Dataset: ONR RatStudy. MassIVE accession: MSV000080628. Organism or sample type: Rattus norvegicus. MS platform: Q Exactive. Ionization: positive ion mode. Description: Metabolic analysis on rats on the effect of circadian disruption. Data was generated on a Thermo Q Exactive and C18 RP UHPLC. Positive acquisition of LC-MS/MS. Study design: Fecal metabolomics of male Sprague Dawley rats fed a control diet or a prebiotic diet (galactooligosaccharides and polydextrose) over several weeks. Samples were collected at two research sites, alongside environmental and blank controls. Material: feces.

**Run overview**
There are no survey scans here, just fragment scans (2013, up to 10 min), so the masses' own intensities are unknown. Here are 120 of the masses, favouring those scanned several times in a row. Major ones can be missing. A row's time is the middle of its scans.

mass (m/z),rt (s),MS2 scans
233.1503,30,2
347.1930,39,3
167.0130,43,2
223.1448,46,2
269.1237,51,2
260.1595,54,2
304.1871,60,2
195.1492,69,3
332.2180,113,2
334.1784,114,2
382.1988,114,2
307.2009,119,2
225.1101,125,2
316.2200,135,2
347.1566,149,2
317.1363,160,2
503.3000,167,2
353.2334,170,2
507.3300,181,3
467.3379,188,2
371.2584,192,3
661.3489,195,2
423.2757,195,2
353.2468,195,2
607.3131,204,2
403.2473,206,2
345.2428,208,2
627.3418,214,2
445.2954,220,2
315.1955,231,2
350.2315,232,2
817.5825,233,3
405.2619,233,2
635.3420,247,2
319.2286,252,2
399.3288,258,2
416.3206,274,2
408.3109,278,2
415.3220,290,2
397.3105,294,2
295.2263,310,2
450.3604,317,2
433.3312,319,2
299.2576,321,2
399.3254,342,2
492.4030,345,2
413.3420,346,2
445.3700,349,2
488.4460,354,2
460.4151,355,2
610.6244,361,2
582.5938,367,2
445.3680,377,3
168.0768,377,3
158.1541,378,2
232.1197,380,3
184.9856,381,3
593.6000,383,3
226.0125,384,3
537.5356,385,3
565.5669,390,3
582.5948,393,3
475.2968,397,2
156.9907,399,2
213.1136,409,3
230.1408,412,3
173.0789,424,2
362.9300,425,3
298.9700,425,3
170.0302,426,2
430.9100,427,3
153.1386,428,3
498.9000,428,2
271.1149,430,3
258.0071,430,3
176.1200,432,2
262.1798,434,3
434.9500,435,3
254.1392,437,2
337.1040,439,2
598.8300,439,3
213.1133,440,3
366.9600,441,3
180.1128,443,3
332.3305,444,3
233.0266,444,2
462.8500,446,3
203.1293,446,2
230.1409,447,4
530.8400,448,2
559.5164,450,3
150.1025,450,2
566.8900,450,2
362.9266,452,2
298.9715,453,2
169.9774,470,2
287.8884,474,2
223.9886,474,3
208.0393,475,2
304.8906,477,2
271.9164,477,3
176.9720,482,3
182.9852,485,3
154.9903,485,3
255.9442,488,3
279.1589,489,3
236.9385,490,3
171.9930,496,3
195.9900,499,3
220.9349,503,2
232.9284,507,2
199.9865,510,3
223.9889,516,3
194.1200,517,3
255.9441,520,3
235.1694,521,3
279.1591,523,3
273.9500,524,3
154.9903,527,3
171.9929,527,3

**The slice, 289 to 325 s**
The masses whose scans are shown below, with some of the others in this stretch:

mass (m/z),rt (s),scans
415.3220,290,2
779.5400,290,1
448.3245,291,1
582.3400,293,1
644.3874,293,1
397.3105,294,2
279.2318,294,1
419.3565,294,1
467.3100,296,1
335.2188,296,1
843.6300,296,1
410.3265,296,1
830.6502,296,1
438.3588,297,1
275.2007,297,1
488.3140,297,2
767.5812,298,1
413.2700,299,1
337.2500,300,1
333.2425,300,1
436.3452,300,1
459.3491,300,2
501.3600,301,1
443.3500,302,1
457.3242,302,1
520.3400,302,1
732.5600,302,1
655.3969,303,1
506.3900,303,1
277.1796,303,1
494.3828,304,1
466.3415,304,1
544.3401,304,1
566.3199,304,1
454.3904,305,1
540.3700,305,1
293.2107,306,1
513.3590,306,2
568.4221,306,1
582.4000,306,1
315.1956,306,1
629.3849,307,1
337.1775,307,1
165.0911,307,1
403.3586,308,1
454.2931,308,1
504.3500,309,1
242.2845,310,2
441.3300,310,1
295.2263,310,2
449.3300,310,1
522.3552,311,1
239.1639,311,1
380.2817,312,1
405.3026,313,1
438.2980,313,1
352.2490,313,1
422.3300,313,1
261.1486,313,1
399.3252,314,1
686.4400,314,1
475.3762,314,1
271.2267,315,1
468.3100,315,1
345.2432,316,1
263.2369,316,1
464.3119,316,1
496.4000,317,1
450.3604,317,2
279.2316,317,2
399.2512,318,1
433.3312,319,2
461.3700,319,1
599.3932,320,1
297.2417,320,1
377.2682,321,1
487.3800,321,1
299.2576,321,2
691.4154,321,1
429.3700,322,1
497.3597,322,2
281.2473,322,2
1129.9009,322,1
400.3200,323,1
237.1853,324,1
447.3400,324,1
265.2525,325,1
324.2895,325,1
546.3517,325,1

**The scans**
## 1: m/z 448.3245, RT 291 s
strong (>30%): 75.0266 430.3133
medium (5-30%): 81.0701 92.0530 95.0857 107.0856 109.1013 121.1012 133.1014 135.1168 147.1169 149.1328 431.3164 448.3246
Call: Best ion formula, uncertain: C27H46NO2S+.
Assigned peaks:
- 75.0266 C3H7S+
- 81.0701 C6H9+
- 92.0530 C3H10NS+
- 95.0857 C7H11+
- 107.0856 C8H11+
- 109.1013 C8H13+
- 121.1012 C9H13+
- 133.1014 C10H13+
- 135.1168 C10H15+
- 147.1169 C11H15+
- 149.1328 C11H17+
- 430.3133 C27H44NOS+ (H2O lost)
- 448.3246 precursor

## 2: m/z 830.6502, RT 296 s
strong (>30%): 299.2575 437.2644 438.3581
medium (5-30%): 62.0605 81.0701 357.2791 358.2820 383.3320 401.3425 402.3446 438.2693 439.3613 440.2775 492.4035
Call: Best ion formula, uncertain: C50H88NO8+.
Assigned peaks:
- 62.0605 C2H8NO+
- 81.0701 C6H9+
- 299.2575 C18H35O3+
- 357.2791 C24H37O2+
- 383.3320 C27H43O+
- 401.3425 C27H45O2+
- 438.3581 C26H48NO4+
- 492.4035 C30H54NO4+

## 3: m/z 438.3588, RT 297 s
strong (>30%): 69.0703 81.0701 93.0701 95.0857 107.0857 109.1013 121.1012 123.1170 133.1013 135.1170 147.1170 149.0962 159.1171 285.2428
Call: Composition C26H48NO4+; not identified further.
Assigned peaks:
- 69.0703 C5H9+
- 81.0701 C6H9+
- 93.0701 C7H9+
- 95.0857 C7H11+
- 107.0857 C8H11+
- 109.1013 C8H13+
- 121.1012 C9H13+
- 123.1170 C9H15+
- 133.1013 C10H13+
- 135.1170 C10H15+
- 147.1170 C11H15+
- 149.0962 C10H13O+
- 159.1171 C12H15+
- 285.2428 C17H33O3+

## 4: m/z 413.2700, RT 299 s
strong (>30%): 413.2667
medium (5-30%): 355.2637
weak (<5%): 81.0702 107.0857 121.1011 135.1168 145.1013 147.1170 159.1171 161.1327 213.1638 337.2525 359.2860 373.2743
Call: Ion C26H37O4+; neutral C26H36O4, RDBE 9; structure open.
Assigned peaks:
- 81.0702 C6H9+
- 107.0857 C8H11+
- 121.1011 C9H13+
- 135.1168 C10H15+
- 145.1013 C11H13+
- 147.1170 C11H15+
- 159.1171 C12H15+
- 161.1327 C12H17+
- 213.1638 C16H21+
- 337.2525 C24H33O+ (C2H4O3 lost)
- 355.2637 C24H35O2+ (C2H2O2 lost)
- 413.2667 precursor

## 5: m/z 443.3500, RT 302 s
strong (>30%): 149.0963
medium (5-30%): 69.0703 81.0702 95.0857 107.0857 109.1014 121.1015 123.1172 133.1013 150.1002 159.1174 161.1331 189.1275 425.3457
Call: Composition C29H47O3+; not identified further. This scan alone may not settle the call.
Assigned peaks:
- 69.0703 C5H9+
- 81.0702 C6H9+
- 95.0857 C7H11+
- 107.0857 C8H11+
- 109.1014 C8H13+
- 121.1015 C9H13+
- 123.1172 C9H15+
- 133.1013 C10H13+
- 149.0963 C10H13O+
- 159.1174 C12H15+
- 161.1331 C12H17+
- 189.1275 C13H17O+

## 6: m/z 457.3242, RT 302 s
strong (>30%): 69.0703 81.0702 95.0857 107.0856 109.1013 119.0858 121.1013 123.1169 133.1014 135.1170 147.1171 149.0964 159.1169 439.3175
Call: Ranked ion formulas (unconfirmed): C31H41N2O+, score 0.13; C30H46ClO+, score 0.08. Small ions: 159.1169 C12H15+, 149.0964 C10H13O+, 147.1171 C11H15+, 135.1170 C10H15+, 133.1014 C10H13+, 123.1169 C9H15+, 121.1013 C9H13+, 119.0858 C9H11+, 109.1013 C8H13+, 107.0856 C8H11+, 95.0857 C7H11+, 81.0702 C6H9+, 69.0703 C5H9+.

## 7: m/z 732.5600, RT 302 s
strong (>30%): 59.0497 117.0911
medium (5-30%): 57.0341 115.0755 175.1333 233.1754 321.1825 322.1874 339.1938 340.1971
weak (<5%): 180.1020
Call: Small ions: 59.0497 C3H7O+, 57.0341 C3H5O+.

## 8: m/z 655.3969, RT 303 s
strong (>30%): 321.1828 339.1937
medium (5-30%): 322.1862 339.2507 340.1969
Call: Best ion formula, uncertain: C40H56NaO6+.
Assigned peaks:
- 321.1828 C20H26NaO2+
- 339.1937 C20H28NaO3+
- 339.2507 C18H36NaO4+

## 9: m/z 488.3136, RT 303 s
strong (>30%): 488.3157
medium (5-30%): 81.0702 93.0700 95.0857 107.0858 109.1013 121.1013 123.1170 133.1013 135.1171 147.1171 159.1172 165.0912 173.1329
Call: Ranked ion formulas (unconfirmed): C25H47NO6P+, score 0.42. Small ions: 173.1329 C13H17+, 159.1172 C12H15+, 147.1171 C11H15+, 135.1171 C10H15+, 133.1013 C10H13+, 123.1170 C9H15+, 121.1013 C9H13+, 109.1013 C8H13+, 107.0858 C8H11+, 95.0857 C7H11+, 93.0700 C7H9+, 81.0702 C6H9+.

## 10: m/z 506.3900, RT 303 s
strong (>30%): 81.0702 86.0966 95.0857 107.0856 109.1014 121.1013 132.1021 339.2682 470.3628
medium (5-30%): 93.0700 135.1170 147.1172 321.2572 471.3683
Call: Small ions: 147.1172 C11H15+, 135.1170 C10H15+, 121.1013 C9H13+, 109.1014 C8H13+, 107.0856 C8H11+, 95.0857 C7H11+, 93.0700 C7H9+, 86.0966 C5H12N+, 81.0702 C6H9+.

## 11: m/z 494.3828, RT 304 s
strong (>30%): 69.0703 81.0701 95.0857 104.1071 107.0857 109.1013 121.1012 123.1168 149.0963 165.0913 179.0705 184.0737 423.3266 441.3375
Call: Small ions: 123.1168 C9H15+, 121.1012 C9H13+, 109.1013 C8H13+, 107.0857 C8H11+, 104.1071 C5H14NO+, 95.0857 C7H11+, 81.0701 C6H9+, 69.0703 C5H9+.

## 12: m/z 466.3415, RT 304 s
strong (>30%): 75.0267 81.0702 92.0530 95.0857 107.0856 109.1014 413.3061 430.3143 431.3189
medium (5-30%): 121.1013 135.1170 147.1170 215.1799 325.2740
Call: Small ions: 147.1170 C11H15+, 135.1170 C10H15+, 121.1013 C9H13+, 109.1014 C8H13+, 107.0856 C8H11+, 95.0857 C7H11+, 81.0702 C6H9+.

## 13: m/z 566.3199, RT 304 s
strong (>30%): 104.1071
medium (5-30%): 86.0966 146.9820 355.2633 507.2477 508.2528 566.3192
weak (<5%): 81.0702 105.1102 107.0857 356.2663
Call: A weak lead: LPC 20:4, C28H50NO7P, [M+Na]+.
Assigned peaks:
- 81.0702 C6H9+
- 86.0966 C5H12N+
- 104.1071 C5H14NO+
- 146.9820 C2H5NaO4P+
- 507.2477 C25H41NaO7P+ (C3H9N lost)
- 566.3192 precursor

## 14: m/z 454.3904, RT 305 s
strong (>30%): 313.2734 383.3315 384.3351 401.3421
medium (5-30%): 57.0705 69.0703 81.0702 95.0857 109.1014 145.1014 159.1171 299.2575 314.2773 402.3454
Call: Tentatively 5beta-cholestane-3alpha,7alpha,12alpha,26-tetrol, CC(CO)CCCC(C)C1CCC2C3C(O)CC4CC(O)CCC4(C)C3CC(O)C12C or a related isomer (C27H48O4, [M+NH4]+). Likely class: Steroids and steroid derivatives.
Assigned peaks:
- 57.0705 C4H9+
- 69.0703 C5H9+
- 81.0702 C6H9+
- 95.0857 C7H11+
- 109.1014 C8H13+
- 145.1014 C11H13+
- 159.1171 C12H15+
- 299.2575 C18H35O3+
- 313.2734 C19H37O3+
- 383.3315 C27H43O+
- 401.3421 C27H45O2+ (2 H2O + NH3 lost)
Chance of each structure for C27H48O4 [M+NH4]+:
- 5beta-cholestane-3alpha,7alpha,12alpha,26-tetrol, CC(CO)CCCC(C)C1CCC2C3C(O)CC4CC(O)CCC4(C)C3CC(O)C12C, p=0.11
- other, p=0.89

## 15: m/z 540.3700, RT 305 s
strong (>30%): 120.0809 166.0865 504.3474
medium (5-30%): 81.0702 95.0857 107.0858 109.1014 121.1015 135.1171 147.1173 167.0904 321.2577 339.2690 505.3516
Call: [M+H]+, C33H49NO5, C1CC(O)CC2CC(O)C3C(CCC4(C)C(C(C)CCC(=O)NC(Cc5ccccc5)C(=O)O)CCC34)C12C, Phenylalanine conjugated chenodeoxycholic acid [level 2] The spectrum does not separate it from Phe-HDCA (CC(CCC(=O)NC(Cc1ccccc1)C(=O)O)C1CCC2C3CC(O)C4CC(O)CCC4(C)C3CCC12C).
Assigned peaks:
- 81.0702 C6H9+
- 95.0857 C7H11+
- 107.0858 C8H11+
- 109.1014 C8H13+
- 120.0809 C8H10N+
- 121.1015 C9H13+
- 135.1171 C10H15+
- 147.1173 C11H15+
- 166.0865 C9H12NO2+
- 321.2577 C24H33+
- 339.2690 C24H35O+
- 504.3474 C33H46NO3+ (2 H2O lost)

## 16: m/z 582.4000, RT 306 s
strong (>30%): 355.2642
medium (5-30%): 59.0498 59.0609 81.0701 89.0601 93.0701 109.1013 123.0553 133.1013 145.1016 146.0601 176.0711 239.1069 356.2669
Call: Small ions: 145.1016 C11H13+, 133.1013 C10H13+, 109.1013 C8H13+, 93.0701 C7H9+, 89.0601 C4H9O2+, 81.0701 C6H9+, 59.0609 C2H7N2+, 59.0498 C3H7O+.

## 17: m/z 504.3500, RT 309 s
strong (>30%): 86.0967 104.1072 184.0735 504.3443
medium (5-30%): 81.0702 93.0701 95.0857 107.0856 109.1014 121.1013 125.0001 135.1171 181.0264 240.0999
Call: Small ions: 135.1171 C10H15+, 121.1013 C9H13+, 109.1014 C8H13+, 107.0856 C8H11+, 104.1072 C5H14NO+, 95.0857 C7H11+, 93.0701 C7H9+, 86.0967 C5H12N+, 81.0702 C6H9+.

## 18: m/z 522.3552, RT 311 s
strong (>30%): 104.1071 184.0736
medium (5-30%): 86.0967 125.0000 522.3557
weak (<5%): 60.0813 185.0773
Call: Level 3: LPC 18:1 | C26H52NO7P | [M+H]+.
Assigned peaks:
- 60.0813 C3H10N+
- 86.0967 C5H12N+
- 104.1071 C5H14NO+
- 125.0000 C2H6O4P+
- 184.0736 C5H15NO4P+
- 522.3557 precursor

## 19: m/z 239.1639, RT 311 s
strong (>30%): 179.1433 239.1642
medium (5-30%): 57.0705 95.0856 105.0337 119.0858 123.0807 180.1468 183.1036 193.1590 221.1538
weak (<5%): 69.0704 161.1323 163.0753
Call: Composition C14H23O3+; not identified further.
Assigned peaks:
- 57.0705 C4H9+
- 69.0704 C5H9+
- 95.0856 C7H11+
- 105.0337 C7H5O+
- 119.0858 C9H11+
- 123.0807 C8H11O+
- 161.1323 C12H17+ (C2H6O3 lost)
- 179.1433 C12H19O+ (C2H4O2 lost)
- 193.1590 C13H21O+ (CH2O2 lost)
- 221.1538 C14H21O2+ (H2O lost)
- 239.1642 precursor

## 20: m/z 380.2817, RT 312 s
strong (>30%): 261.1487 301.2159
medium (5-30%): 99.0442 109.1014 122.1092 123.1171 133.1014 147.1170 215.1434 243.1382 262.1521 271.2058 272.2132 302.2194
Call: Likely formula C22H34O4 ([M+NH4]+, ion C22H38NO4+). Likely class: Prenol lipids.
Assigned peaks:
- 99.0442 C5H7O2+
- 109.1014 C8H13+
- 123.1171 C9H15+
- 133.1014 C10H13+
- 147.1170 C11H15+
- 271.2058 C19H27O+
- 272.2132 C19H28O+•
- 301.2159 C20H29O2+

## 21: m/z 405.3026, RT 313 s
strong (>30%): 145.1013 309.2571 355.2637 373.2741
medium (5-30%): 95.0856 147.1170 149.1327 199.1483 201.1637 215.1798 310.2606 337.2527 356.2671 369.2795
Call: C25H40O4, seen as [M+H]+. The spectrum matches methyl (3alpha)-3-hydroxy-12-oxocholan-24-oate, C(CC(=O)OC)C(C)C1CCC2C3CCC4CC(O)CCC4(C)C3CC(=O)C12C (MSI level 2).
Assigned peaks:
- 95.0856 C7H11+
- 145.1013 C11H13+
- 147.1170 C11H15+
- 149.1327 C11H17+
- 199.1483 C15H19+
- 201.1637 C15H21+
- 215.1798 C16H23+
- 309.2571 C23H33+
- 337.2527 C24H33O+
- 355.2637 C24H35O2+
- 369.2795 C25H37O2+ (2 H2O lost)
- 373.2741 C24H37O3+ (CH4O lost)

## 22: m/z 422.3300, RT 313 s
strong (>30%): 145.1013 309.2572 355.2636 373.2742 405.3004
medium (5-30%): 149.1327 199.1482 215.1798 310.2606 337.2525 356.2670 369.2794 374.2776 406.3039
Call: Comes out with scan 21, and the two masses fit one molecule, C25H40O4, as [M+H]+ there and [M+NH4]+ here. methyl (3alpha)-3-hydroxy-12-oxocholan-24-oate, COC(=O)CCC(C)C1CCC2C3CCC4CC(O)CCC4(C)C3CC(=O)C12C or a close isomer (C25H40O4, [M+NH4]+). Likely class: Steroids and steroid derivatives.
Assigned peaks:
- 145.1013 C11H13+
- 149.1327 C11H17+
- 199.1482 C15H19+
- 215.1798 C16H23+
- 309.2572 C23H33+
- 337.2525 C24H33O+
- 355.2636 C24H35O2+
- 369.2794 C25H37O2+ (2 H2O + NH3 lost)
- 373.2742 C24H37O3+
- 405.3004 C25H41O4+ (NH3 lost)
Chance of each structure for C25H40O4 [M+NH4]+:
- methyl (3alpha)-3-hydroxy-12-oxocholan-24-oate, COC(=O)CCC(C)C1CCC2C3CCC4CC(O)CCC4(C)C3CC(=O)C12C, p=0.36
- COC1CCC2(C)C(CCC3C2CC(=O)C2(C)C(C(C)CCC(=O)O)CCC32)C1, p=0.09
- COC(=O)CCC(C)C1CCC2C3CCC4CCCCC4(C)C3C(O)C(=O)C12C, p=0.03
- other, p=0.52

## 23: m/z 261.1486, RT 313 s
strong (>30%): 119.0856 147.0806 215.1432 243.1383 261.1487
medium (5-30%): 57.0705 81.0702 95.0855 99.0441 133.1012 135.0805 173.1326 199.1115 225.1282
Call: Composition C16H21O3+; not identified further.
Assigned peaks:
- 57.0705 C4H9+
- 81.0702 C6H9+
- 95.0855 C7H11+
- 99.0441 C5H7O2+
- 119.0856 C9H11+
- 133.1012 C10H13+
- 135.0805 C9H11O+
- 147.0806 C10H11O+
- 173.1326 C13H17+ (C3H4O3 lost)
- 199.1115 C14H15O+ (C2H6O2 lost)
- 215.1432 C15H19O+ (CH2O2 lost)
- 225.1282 C16H17O+ (2 H2O lost)
- 243.1383 C16H19O2+ (H2O lost)
- 261.1487 precursor

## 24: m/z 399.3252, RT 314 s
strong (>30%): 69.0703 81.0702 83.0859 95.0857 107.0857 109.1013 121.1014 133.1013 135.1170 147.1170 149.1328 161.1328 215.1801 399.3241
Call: Likely formula C27H46O4 ([M+H-2H2O]+, ion C27H43O2+).
Assigned peaks:
- 69.0703 C5H9+
- 81.0702 C6H9+
- 83.0859 C6H11+
- 95.0857 C7H11+
- 107.0857 C8H11+
- 109.1013 C8H13+
- 121.1014 C9H13+
- 133.1013 C10H13+
- 135.1170 C10H15+
- 147.1170 C11H15+
- 149.1328 C11H17+
- 161.1328 C12H17+
- 215.1801 C16H23+
- 399.3241 precursor
Chance of each structure:
- 3beta,7beta-Dihydroxy-5beta-cholestan-26-oic acid, CC(CCCC(C)C1CCC2C3C(O)CC4CC(O)CCC4(C)C3CCC12C)C(=O)O as [M+H-2H2O]+, p=0.21
- 3-hydroxy-5-cholestenoic acid, CC(CCCC(C)C1CCC2C3CC=C4CC(O)CCC4(C)C3CCC12C)C(=O)O as [M+H-H2O]+, p=0.20
- other, p=0.59

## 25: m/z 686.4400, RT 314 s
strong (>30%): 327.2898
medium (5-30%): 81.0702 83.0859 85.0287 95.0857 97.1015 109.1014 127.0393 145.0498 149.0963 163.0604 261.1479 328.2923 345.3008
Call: Ranked ion formulas (unconfirmed): C43H60NO6+, score 0.09. Small ions: 127.0393 C6H7O3+, 109.1014 C8H13+, 97.1015 C7H13+, 95.0857 C7H11+, 85.0287 C4H5O2+, 83.0859 C6H11+, 81.0702 C6H9+.

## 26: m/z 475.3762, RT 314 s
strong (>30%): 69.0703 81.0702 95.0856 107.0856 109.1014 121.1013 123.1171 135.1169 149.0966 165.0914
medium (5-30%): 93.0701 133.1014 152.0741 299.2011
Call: Small ions: 149.0966 C10H13O+, 135.1169 C10H15+, 133.1014 C10H13+, 123.1171 C9H15+, 121.1013 C9H13+, 109.1014 C8H13+, 107.0856 C8H11+, 95.0856 C7H11+, 93.0701 C7H9+, 81.0702 C6H9+, 69.0703 C5H9+.

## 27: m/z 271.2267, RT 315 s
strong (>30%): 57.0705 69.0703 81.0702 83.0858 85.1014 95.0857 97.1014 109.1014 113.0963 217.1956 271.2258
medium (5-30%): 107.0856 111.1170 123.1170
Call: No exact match. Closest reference: FA 18:1;O2 ([M+H-H2O]+ 297.2424), shifted by -26.0157 (-C2H2). That gives C16H31O3+. Treat the relationship as a lead only.
Assigned peaks:
- 57.0705 C4H9+
- 69.0703 C5H9+
- 81.0702 C6H9+
- 83.0858 C6H11+
- 85.1014 C6H13+
- 95.0857 C7H11+
- 97.1014 C7H13+
- 107.0856 C8H11+
- 109.1014 C8H13+
- 111.1170 C8H15+
- 113.0963 C7H13O+
- 123.1170 C9H15+
- 217.1956 C16H25+ (3 H2O lost)
- 271.2258 precursor

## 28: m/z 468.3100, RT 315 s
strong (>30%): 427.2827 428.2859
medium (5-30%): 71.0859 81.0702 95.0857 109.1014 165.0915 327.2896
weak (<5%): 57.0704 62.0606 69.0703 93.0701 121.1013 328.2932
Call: Precursor loses C2H8NO4P to 327.2896. Small ions: 109.1014 C8H13+, 95.0857 C7H11+, 81.0702 C6H9+, 71.0859 C5H11+.

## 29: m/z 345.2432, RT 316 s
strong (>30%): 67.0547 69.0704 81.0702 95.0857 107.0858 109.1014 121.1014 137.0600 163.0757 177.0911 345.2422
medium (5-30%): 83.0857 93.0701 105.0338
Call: Best ion formula, uncertain: C22H33O3+.
Assigned peaks:
- 67.0547 C5H7+
- 69.0704 C5H9+
- 81.0702 C6H9+
- 83.0857 C6H11+
- 93.0701 C7H9+
- 95.0857 C7H11+
- 105.0338 C7H5O+
- 107.0858 C8H11+
- 109.1014 C8H13+
- 121.1014 C9H13+
- 137.0600 C8H9O2+
- 163.0757 C10H11O2+
- 177.0911 C11H13O2+
- 345.2422 precursor

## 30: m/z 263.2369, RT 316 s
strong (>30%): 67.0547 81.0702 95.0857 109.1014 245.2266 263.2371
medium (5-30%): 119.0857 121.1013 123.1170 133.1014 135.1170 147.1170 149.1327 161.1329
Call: Composition C18H31O+; not identified further. Likely class: Fatty Acyls.
Assigned peaks:
- 67.0547 C5H7+
- 81.0702 C6H9+
- 95.0857 C7H11+
- 109.1014 C8H13+
- 119.0857 C9H11+
- 121.1013 C9H13+
- 123.1170 C9H15+
- 133.1014 C10H13+
- 135.1170 C10H15+
- 147.1170 C11H15+
- 149.1327 C11H17+
- 161.1329 C12H17+
- 245.2266 C18H29+ (H2O lost)
- 263.2371 precursor

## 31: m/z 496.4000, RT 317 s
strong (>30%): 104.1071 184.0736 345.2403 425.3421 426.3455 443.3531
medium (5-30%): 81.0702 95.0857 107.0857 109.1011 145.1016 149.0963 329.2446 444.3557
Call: Small ions: 145.1016 C11H13+, 109.1011 C8H13+, 107.0857 C8H11+, 104.1071 C5H14NO+, 95.0857 C7H11+, 81.0702 C6H9+.

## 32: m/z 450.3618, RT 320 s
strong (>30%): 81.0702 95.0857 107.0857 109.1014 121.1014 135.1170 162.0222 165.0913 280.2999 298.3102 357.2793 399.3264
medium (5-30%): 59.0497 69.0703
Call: Small ions: 135.1170 C10H15+, 121.1014 C9H13+, 109.1014 C8H13+, 107.0857 C8H11+, 95.0857 C7H11+, 81.0702 C6H9+, 69.0703 C5H9+, 59.0497 C3H7O+.

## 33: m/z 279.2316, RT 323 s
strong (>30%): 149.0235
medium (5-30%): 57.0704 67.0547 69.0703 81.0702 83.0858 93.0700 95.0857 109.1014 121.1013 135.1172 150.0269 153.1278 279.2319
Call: Composition C18H31O2+; not identified further. Likely class: Fatty Acyls.
Assigned peaks:
- 57.0704 C4H9+
- 67.0547 C5H7+
- 69.0703 C5H9+
- 81.0702 C6H9+
- 83.0858 C6H11+
- 93.0700 C7H9+
- 95.0857 C7H11+
- 109.1014 C8H13+
- 121.1013 C9H13+
- 135.1172 C10H15+
- 153.1278 C10H17O+
- 279.2319 precursor

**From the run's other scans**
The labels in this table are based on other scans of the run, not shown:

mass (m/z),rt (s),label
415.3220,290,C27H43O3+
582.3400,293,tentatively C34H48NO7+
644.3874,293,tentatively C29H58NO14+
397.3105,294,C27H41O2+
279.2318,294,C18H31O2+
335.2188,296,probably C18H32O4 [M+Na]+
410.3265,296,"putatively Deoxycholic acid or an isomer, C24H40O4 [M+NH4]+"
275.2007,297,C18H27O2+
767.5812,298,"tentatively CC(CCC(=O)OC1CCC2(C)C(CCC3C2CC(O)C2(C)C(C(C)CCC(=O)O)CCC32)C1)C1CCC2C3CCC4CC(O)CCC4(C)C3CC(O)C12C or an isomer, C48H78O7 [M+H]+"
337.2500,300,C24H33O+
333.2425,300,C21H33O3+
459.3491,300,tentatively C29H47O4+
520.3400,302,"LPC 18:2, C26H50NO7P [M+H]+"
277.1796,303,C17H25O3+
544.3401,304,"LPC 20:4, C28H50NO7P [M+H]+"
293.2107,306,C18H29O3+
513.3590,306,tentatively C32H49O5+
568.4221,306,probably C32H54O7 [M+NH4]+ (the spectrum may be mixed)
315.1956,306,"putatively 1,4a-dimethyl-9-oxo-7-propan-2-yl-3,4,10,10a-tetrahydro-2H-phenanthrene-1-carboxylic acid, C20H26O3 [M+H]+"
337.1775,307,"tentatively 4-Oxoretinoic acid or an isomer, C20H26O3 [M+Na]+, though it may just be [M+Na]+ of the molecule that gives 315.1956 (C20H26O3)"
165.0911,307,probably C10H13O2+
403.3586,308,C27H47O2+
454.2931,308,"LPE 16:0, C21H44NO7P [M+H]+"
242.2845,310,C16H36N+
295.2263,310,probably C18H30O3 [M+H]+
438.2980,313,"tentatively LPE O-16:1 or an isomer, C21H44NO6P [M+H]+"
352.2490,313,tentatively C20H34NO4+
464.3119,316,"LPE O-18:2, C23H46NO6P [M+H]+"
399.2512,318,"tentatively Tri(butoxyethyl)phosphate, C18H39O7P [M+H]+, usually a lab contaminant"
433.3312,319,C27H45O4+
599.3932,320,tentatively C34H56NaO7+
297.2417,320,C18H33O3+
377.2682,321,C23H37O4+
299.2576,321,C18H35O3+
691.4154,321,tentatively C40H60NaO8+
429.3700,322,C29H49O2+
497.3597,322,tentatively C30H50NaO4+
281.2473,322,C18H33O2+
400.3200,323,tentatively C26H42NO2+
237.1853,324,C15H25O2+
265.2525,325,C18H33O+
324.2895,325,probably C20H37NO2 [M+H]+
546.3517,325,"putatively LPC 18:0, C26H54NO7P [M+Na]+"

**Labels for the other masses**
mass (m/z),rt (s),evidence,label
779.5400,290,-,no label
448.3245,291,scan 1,tentatively C27H46NO2S+
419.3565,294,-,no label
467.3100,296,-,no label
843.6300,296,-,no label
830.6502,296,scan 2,tentatively C50H88NO8+
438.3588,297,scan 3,C26H48NO4+
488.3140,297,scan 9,no label
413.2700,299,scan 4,C26H37O4+
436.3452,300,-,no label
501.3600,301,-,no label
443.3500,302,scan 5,probably C29H47O3+
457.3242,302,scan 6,no label
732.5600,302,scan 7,no label
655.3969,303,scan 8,tentatively C40H56NaO6+
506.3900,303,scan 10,no label
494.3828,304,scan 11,no label
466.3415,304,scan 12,no label
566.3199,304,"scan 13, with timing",probably [M+Na]+ of the molecule that gives 544.3401 (LPC 20:4)
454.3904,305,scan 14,"tentatively 5beta-cholestane-3alpha,7alpha,12alpha,26-tetrol or an isomer, C27H48O4 [M+NH4]+"
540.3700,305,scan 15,"putatively Phenylalanine conjugated chenodeoxycholic acid or an isomer, C33H49NO5 [M+H]+"
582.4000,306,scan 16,no label
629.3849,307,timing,probably [2M+H]+ of the molecule that gives 315.1956 (C20H26O3)
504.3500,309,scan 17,no label
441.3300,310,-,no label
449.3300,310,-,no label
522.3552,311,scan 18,"LPC 18:1, C26H52NO7P [M+H]+"
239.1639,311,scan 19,C14H23O3+
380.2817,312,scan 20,probably C22H34O4 [M+NH4]+
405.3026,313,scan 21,"putatively methyl (3alpha)-3-hydroxy-12-oxocholan-24-oate, C25H40O4 [M+H]+"
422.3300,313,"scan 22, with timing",probably [M+NH4]+ of the molecule that gives 405.3026 (C25H40O4)
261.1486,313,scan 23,C16H21O3+
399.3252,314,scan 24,probably C27H46O4 [M+H-2H2O]+
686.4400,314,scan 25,no label
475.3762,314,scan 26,no label
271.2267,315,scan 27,C16H31O3+
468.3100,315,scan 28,no label
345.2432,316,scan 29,tentatively C22H33O3+
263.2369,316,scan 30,C18H31O+
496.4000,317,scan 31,no label
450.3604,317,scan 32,no label
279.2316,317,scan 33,C18H31O2+
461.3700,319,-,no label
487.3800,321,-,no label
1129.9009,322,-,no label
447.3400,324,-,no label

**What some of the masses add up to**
- At 304 s, 2 masses probably come from one molecule, LPC 20:4 (C28H50NO7P): 544.3401 [M+H]+ and 566.3199 [M+Na]+.
- At 306 s, 2 masses probably come from one molecule, putatively 1,4a-dimethyl-9-oxo-7-propan-2-yl-3,4,10,10a-tetrahydro-2H-phenanthrene-1-carboxylic acid (C20H26O3): 315.1956 [M+H]+ and 629.3849 [2M+H]+.
- At 313 s, 2 masses probably come from one molecule, putatively methyl (3alpha)-3-hydroxy-12-oxocholan-24-oate (C25H40O4): 405.3026 [M+H]+ and 422.3300 [M+NH4]+.